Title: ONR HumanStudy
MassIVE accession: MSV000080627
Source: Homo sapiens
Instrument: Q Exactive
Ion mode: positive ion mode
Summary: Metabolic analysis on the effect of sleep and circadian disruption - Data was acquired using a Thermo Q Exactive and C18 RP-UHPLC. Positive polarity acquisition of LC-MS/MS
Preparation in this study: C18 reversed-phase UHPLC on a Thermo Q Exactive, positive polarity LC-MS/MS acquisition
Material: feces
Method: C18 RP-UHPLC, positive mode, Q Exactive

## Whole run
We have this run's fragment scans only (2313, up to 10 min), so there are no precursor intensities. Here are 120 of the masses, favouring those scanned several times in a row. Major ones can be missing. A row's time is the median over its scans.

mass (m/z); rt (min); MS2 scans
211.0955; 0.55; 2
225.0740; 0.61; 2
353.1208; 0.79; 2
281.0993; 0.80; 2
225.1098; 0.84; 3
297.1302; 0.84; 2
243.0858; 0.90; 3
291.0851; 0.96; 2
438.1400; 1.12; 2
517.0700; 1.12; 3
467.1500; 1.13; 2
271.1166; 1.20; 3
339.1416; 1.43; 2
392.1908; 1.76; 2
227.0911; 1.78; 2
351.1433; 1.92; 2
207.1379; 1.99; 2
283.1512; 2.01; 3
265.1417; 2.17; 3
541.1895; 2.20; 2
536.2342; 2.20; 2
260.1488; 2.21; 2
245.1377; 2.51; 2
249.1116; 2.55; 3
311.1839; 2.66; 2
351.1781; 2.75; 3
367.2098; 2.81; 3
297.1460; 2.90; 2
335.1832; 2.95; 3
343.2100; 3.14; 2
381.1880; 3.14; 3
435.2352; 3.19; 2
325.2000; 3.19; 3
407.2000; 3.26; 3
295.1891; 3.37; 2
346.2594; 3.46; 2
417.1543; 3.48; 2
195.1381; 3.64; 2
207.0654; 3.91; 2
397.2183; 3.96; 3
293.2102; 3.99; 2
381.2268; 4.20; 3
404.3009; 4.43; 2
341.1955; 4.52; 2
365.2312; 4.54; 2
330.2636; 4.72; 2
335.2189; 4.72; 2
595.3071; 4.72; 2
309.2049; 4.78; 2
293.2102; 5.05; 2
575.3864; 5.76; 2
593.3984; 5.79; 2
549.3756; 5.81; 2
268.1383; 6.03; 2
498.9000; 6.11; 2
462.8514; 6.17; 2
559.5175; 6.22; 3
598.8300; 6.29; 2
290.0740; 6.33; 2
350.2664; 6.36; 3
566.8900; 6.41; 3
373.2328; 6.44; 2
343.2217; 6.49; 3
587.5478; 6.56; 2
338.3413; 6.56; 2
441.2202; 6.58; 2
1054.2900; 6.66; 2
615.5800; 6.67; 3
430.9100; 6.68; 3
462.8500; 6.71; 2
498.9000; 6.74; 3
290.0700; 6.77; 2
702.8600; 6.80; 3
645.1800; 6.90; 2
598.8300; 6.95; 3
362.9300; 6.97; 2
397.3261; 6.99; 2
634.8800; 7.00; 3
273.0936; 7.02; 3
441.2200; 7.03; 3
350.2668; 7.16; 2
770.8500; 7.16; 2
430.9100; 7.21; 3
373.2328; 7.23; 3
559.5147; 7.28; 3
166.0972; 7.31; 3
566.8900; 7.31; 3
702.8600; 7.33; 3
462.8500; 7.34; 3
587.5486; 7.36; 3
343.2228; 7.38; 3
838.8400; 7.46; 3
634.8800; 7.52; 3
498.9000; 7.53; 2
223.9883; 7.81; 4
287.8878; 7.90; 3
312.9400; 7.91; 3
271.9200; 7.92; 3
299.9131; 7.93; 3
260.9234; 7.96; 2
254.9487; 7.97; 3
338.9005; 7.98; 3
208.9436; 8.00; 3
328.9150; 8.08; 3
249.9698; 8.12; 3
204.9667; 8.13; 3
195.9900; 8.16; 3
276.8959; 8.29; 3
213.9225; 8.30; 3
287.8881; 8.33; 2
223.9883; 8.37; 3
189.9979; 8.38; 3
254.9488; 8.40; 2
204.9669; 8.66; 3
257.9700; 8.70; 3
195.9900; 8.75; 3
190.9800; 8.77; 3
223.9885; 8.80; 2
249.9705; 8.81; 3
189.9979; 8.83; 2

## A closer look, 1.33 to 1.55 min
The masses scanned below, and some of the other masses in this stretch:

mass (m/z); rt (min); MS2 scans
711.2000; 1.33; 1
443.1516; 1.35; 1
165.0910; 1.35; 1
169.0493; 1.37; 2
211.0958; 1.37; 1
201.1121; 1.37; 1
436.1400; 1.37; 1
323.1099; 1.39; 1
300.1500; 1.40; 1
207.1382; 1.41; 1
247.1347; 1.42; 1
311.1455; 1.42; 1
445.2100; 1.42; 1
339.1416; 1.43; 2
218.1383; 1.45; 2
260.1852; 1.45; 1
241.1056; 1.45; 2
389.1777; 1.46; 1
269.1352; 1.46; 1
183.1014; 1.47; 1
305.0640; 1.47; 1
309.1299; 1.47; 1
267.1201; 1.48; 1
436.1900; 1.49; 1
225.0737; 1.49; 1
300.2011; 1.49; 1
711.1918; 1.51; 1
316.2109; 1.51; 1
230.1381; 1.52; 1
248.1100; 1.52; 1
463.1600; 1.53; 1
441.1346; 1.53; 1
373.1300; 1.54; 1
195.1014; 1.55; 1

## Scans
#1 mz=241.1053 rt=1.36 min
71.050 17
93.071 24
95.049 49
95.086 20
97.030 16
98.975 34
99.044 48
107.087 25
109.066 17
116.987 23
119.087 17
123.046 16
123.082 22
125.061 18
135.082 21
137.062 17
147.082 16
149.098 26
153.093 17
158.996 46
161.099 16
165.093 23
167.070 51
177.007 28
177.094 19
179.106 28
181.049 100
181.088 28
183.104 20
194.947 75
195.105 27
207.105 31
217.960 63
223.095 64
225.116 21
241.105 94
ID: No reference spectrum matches. No formula scored well. Losses from the precursor: H2O to 223.095. Low-mass fragments fit 95.086 C7H11+, 71.050 C4H7O+.

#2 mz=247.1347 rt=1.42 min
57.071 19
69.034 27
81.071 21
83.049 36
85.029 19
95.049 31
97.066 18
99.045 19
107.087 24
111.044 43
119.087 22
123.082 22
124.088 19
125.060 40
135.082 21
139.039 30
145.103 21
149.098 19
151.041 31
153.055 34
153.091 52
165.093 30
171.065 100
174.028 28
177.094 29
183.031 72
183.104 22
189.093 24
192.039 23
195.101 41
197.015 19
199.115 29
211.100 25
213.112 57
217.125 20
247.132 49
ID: Tentative composition C15H19O3+.

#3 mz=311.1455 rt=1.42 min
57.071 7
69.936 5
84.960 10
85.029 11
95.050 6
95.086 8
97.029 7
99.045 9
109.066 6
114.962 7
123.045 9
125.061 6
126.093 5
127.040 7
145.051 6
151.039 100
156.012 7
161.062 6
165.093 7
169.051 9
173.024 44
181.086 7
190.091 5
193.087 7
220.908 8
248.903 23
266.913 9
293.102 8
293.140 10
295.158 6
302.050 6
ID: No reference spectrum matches. No formula scored well. Low-mass fragments fit 125.061 C7H9O2+, 109.066 C7H9O+, 99.045 C5H7O2+, 95.086 C7H11+, 85.029 C4H5O2+, 57.071 C4H9+.

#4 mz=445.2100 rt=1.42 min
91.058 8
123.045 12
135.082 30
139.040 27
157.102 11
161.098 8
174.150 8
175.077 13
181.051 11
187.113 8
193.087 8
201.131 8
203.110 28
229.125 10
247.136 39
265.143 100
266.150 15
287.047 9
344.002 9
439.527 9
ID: [M+H]+ of C21H32O10; a weak lead is dihydrophaseic acid 4-O-glucoside, CC(C=CC1(O)C2(C)COC1(C)CC(OC1OC(CO)C(O)C(O)C1O)C2)=CC(=O)O or something close to it. This scan alone may not settle the call. Confidence 0.54.
Assigned peaks: 265.143 C15H21O4+ | 193.087 C11H13O3+ | 181.051 C9H9O4+ | 157.102 C12H13+ | 123.045 C7H7O2+

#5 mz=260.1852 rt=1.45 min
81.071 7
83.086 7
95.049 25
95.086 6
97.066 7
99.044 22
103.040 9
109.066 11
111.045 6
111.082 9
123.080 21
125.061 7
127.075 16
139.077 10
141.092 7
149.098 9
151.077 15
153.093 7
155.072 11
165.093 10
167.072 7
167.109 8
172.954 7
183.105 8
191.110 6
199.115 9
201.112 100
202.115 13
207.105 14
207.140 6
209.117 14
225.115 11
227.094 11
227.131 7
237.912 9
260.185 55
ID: Tentative composition C13H26NO4+. This spectrum alone may not be enough to confirm it. Confidence 0.70.
Assigned peaks: 260.185 C13H26NO4+ precursor | 201.112 C10H17O4+ (C3H9N lost) | 127.075 C7H11O2+ | 111.082 C7H11O+ | 111.045 C6H7O2+ | 109.066 C7H9O+ | 103.040 C4H7O3+ | 99.044 C5H7O2+ | 97.066 C6H9O+ | 95.086 C7H11+ | 95.049 C6H7O+ | 83.086 C6H11+ | 81.071 C6H9+

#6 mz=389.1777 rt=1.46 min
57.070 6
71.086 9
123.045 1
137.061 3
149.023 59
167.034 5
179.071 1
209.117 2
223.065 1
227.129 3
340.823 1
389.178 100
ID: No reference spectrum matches. No formula scored well. Low-mass fragments fit 71.086 C5H11+, 57.070 C4H9+.

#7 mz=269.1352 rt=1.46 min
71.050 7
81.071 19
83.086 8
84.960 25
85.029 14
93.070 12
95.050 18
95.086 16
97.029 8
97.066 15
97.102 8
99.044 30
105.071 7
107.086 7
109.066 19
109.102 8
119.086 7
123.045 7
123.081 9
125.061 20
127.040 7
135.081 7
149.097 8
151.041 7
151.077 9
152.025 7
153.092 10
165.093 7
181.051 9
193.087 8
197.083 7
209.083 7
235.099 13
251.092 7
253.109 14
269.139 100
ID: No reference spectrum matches. No formula scored well. Low-mass fragments fit 119.086 C9H11+, 109.102 C8H13+, 107.086 C8H11+, 105.071 C8H9+, 97.102 C7H13+, 97.066 C6H9O+, 95.086 C7H11+, 93.070 C7H9+, 85.029 C4H5O2+, 83.086 C6H11+, 81.071 C6H9+.

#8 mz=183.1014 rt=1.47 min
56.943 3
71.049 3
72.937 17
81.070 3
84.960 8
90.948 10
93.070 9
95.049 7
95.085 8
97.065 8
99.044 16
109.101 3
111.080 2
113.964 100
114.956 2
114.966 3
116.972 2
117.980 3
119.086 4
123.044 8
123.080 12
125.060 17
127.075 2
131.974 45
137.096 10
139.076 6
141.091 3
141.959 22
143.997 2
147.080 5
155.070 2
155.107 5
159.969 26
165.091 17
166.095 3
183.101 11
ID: Likely formula C10H14O3 ([M+H]+, ion C10H15O3+). Much of the strong signal is not assigned to this ion.

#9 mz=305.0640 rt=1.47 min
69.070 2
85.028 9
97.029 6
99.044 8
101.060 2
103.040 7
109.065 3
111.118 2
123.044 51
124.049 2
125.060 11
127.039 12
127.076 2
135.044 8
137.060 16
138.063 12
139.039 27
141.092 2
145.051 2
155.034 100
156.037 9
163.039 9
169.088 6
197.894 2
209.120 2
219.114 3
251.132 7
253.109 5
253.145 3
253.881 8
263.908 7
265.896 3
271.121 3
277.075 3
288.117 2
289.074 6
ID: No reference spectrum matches. Tentative formulas, best first: C15H13O7+ 0.35; C9H14N4O6P+ 0.08. Low-mass fragments fit 97.029 C5H5O2+, 85.028 C4H5O2+.

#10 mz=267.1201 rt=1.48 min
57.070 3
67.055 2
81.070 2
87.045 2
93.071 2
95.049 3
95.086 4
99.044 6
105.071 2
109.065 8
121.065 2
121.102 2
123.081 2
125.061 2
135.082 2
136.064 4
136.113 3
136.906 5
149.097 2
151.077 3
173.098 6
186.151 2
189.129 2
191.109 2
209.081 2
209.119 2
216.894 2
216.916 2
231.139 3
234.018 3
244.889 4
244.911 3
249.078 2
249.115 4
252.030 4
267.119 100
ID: Tentative composition C12H20NaO5+.

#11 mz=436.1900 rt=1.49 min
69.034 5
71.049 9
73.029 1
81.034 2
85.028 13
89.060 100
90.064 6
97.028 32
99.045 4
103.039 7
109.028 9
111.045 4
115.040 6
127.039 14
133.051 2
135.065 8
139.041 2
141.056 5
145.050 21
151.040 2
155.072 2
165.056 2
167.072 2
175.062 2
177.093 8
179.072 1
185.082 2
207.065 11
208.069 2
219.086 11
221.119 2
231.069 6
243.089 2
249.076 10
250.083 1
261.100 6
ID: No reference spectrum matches. Tentative formulas, best first: C21H30N3O5S+ 0.13. Low-mass fragments fit 103.039 C4H7O3+, 89.060 C4H9O2+, 85.028 C4H5O2+, 69.034 C4H5O+. Commonly read as 89.060 (polyethylene glycol unit), though other structures fit.

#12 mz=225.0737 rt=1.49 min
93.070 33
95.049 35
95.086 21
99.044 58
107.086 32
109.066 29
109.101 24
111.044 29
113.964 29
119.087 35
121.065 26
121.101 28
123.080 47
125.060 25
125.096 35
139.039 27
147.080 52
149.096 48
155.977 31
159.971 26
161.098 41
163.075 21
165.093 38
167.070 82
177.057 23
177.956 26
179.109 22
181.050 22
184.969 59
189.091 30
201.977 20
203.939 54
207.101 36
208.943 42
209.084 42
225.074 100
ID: Tentative composition C11H13O5+. This ion alone may not settle the call. Confidence 0.51.
Assigned peaks: 225.074 C11H13O5+ precursor | 181.050 C9H9O4+ (C2H4O lost) | 167.070 C9H11O3+ (C2H2O2 lost) | 163.075 C10H11O2+ (CH2O3 lost) | 147.080 C10H11O+ (CH2O4 lost) | 139.039 C7H7O3+ (C4H6O2 lost) | 125.060 C7H9O2+ | 121.065 C8H9O+ | 111.044 C6H7O2+ | 109.101 C8H13+ | 109.066 C7H9O+ | 107.086 C8H11+ | 99.044 C5H7O2+ | 95.086 C7H11+ | 95.049 C6H7O+ | 93.070 C7H9+

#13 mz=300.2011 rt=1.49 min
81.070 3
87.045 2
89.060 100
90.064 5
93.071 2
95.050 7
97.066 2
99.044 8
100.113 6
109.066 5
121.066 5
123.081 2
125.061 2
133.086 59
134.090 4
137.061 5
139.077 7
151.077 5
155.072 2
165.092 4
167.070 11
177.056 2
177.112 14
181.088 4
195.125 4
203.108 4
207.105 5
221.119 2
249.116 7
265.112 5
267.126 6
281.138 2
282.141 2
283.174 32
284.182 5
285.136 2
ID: Likely Hexaethylene glycol, OCCOCCOCCOCCOCCOCCO (C12H26O7, [M+NH4]+). Confidence 0.86. Class: Organooxygen compounds.
Assigned peaks: 283.174 C12H27O7+ (NH3 lost) | 165.092 C10H13O2+ | 133.086 C6H13O3+ from *CCOCCOCCO | 121.066 C8H9O+ | 109.066 C7H9O+ | 99.044 C5H7O2+ | 95.050 C6H7O+ | 89.060 C4H9O2+ from *CCOCCO
Ranked candidates for C12H26O7 [M+NH4]+: Hexaethylene glycol, OCCOCCOCCOCCOCCOCCO: 0.86 | not listed: 0.14

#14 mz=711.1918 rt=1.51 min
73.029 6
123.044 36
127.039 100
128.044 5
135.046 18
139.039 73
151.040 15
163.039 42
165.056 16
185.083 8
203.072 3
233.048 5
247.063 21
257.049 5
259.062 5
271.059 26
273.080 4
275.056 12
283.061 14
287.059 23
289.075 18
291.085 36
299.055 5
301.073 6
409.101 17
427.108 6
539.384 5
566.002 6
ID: Likely formula C35H34O16 ([M+H]+, ion C35H35O16+). Confidence 0.96. Class: Flavonoids.
Assigned peaks: 427.108 C15H23O14+ | 409.101 C15H21O13+ | 299.055 C16H11O6+ | 291.085 C15H15O6+ | 289.075 C8H17O11+ | 287.059 C8H15O11+ | 283.061 C16H11O5+ | 275.056 C14H11O6+ | 273.080 C8H17O10+ | 271.059 C15H11O5+ | 259.062 C14H11O5+ | 257.049 C7H13O10+ | 163.039 C9H7O3+ | 151.040 C8H7O3+ | 139.039 C7H7O3+ | 127.039 C6H7O3+ | 123.044 C7H7O2+ | 73.029 C3H5O2+
Ranked candidates for C35H34O16 [M+H]+: Oc1cc(O)c2c(c1)OC(c1ccc(O)c(O)c1)C(OC1OCC(O)C(O)C1O)C2c1c(O)cc(O)c2c1OC(c1ccc(O)c(O)c1)C(O)C2 (in silico): 0.05 | Oc1cc(O)c2c(c1)OC(c1ccc(O)c(O)c1)C(O)C2c1c(O)cc(O)c2c1OC(c1ccc(O)c(O)c1)C(OC1OCC(O)C(O)C1O)C2 (in silico): 0.03 | Oc1cc(O)c2c(c1)OC(c1ccc(O)c(O)c1)C(O)C2c1c(OC2OCC(O)C(O)C2O)cc(O)c2c1OC(c1ccc(O)c(O)c1)C(O)C2: 0.03 | not listed: 0.89

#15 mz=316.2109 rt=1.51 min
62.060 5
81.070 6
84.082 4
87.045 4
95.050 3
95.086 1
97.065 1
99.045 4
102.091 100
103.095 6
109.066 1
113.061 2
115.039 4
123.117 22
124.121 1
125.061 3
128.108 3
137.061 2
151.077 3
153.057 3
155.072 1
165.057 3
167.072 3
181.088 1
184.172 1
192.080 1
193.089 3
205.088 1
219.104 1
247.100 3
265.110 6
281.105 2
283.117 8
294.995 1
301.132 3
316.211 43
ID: Likely formula C16H29NO5 ([M+H]+, ion C16H30NO5+). Confidence 0.87.
Assigned peaks: 316.211 C16H30NO5+ precursor | 123.117 C9H15+ | 102.091 C5H12NO+ | 81.070 C6H9+ | 62.060 C2H8NO+
Ranked candidates for C16H29NO5 [M+H]+: COC(=O)CCC(=O)OCCN1C(C)(C)CC(O)CC1(C)C: 0.11 | CC1(C)CC(OC(=O)CCCC(=O)O)CC(C)(C)N1CCO (in silico): 0.03 | COC(=O)CCC(=O)OC1CC(C)(C)N(CCO)C(C)(C)C1 (in silico): 0.03 | not listed: 0.83

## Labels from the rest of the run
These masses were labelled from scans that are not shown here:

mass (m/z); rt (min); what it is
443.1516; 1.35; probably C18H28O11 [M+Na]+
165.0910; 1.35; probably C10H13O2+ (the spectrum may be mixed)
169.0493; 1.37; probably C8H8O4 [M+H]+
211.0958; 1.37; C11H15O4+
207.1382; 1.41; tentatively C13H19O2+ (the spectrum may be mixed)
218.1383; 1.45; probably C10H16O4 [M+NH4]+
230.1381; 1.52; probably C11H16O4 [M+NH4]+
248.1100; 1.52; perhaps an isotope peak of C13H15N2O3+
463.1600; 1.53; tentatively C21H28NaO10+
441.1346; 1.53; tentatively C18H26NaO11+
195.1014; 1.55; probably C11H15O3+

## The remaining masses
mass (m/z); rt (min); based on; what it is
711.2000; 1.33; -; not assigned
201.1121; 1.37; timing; probably [M+H]+ of the molecule that gives 218.1383 (C10H16O4)
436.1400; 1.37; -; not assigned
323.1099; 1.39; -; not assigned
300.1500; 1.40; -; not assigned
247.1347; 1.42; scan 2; tentatively C15H19O3+
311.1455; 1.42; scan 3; not assigned
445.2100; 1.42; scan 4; tentatively dihydrophaseic acid 4-O-glucoside or an isomer, C21H32O10 [M+H]+
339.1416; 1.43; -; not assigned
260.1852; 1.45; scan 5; tentatively C13H26NO4+
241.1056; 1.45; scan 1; not assigned
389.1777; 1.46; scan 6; not assigned
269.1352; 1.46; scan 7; not assigned
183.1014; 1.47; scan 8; probably C10H14O3 [M+H]+ (the spectrum may be mixed)
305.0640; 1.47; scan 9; not assigned
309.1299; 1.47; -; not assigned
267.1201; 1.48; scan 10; tentatively C12H20NaO5+
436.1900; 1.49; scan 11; not assigned
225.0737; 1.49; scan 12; tentatively C11H13O5+
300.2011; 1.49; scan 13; likely Hexaethylene glycol, C12H26O7 [M+NH4]+, usually a lab contaminant
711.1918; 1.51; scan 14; probably C35H34O16 [M+H]+
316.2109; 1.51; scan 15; probably C16H29NO5 [M+H]+
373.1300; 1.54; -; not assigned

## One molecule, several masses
- At 1.45 min, 2 masses probably come from one molecule, C10H16O4: 218.1383 [M+NH4]+ and 201.1121 [M+H]+.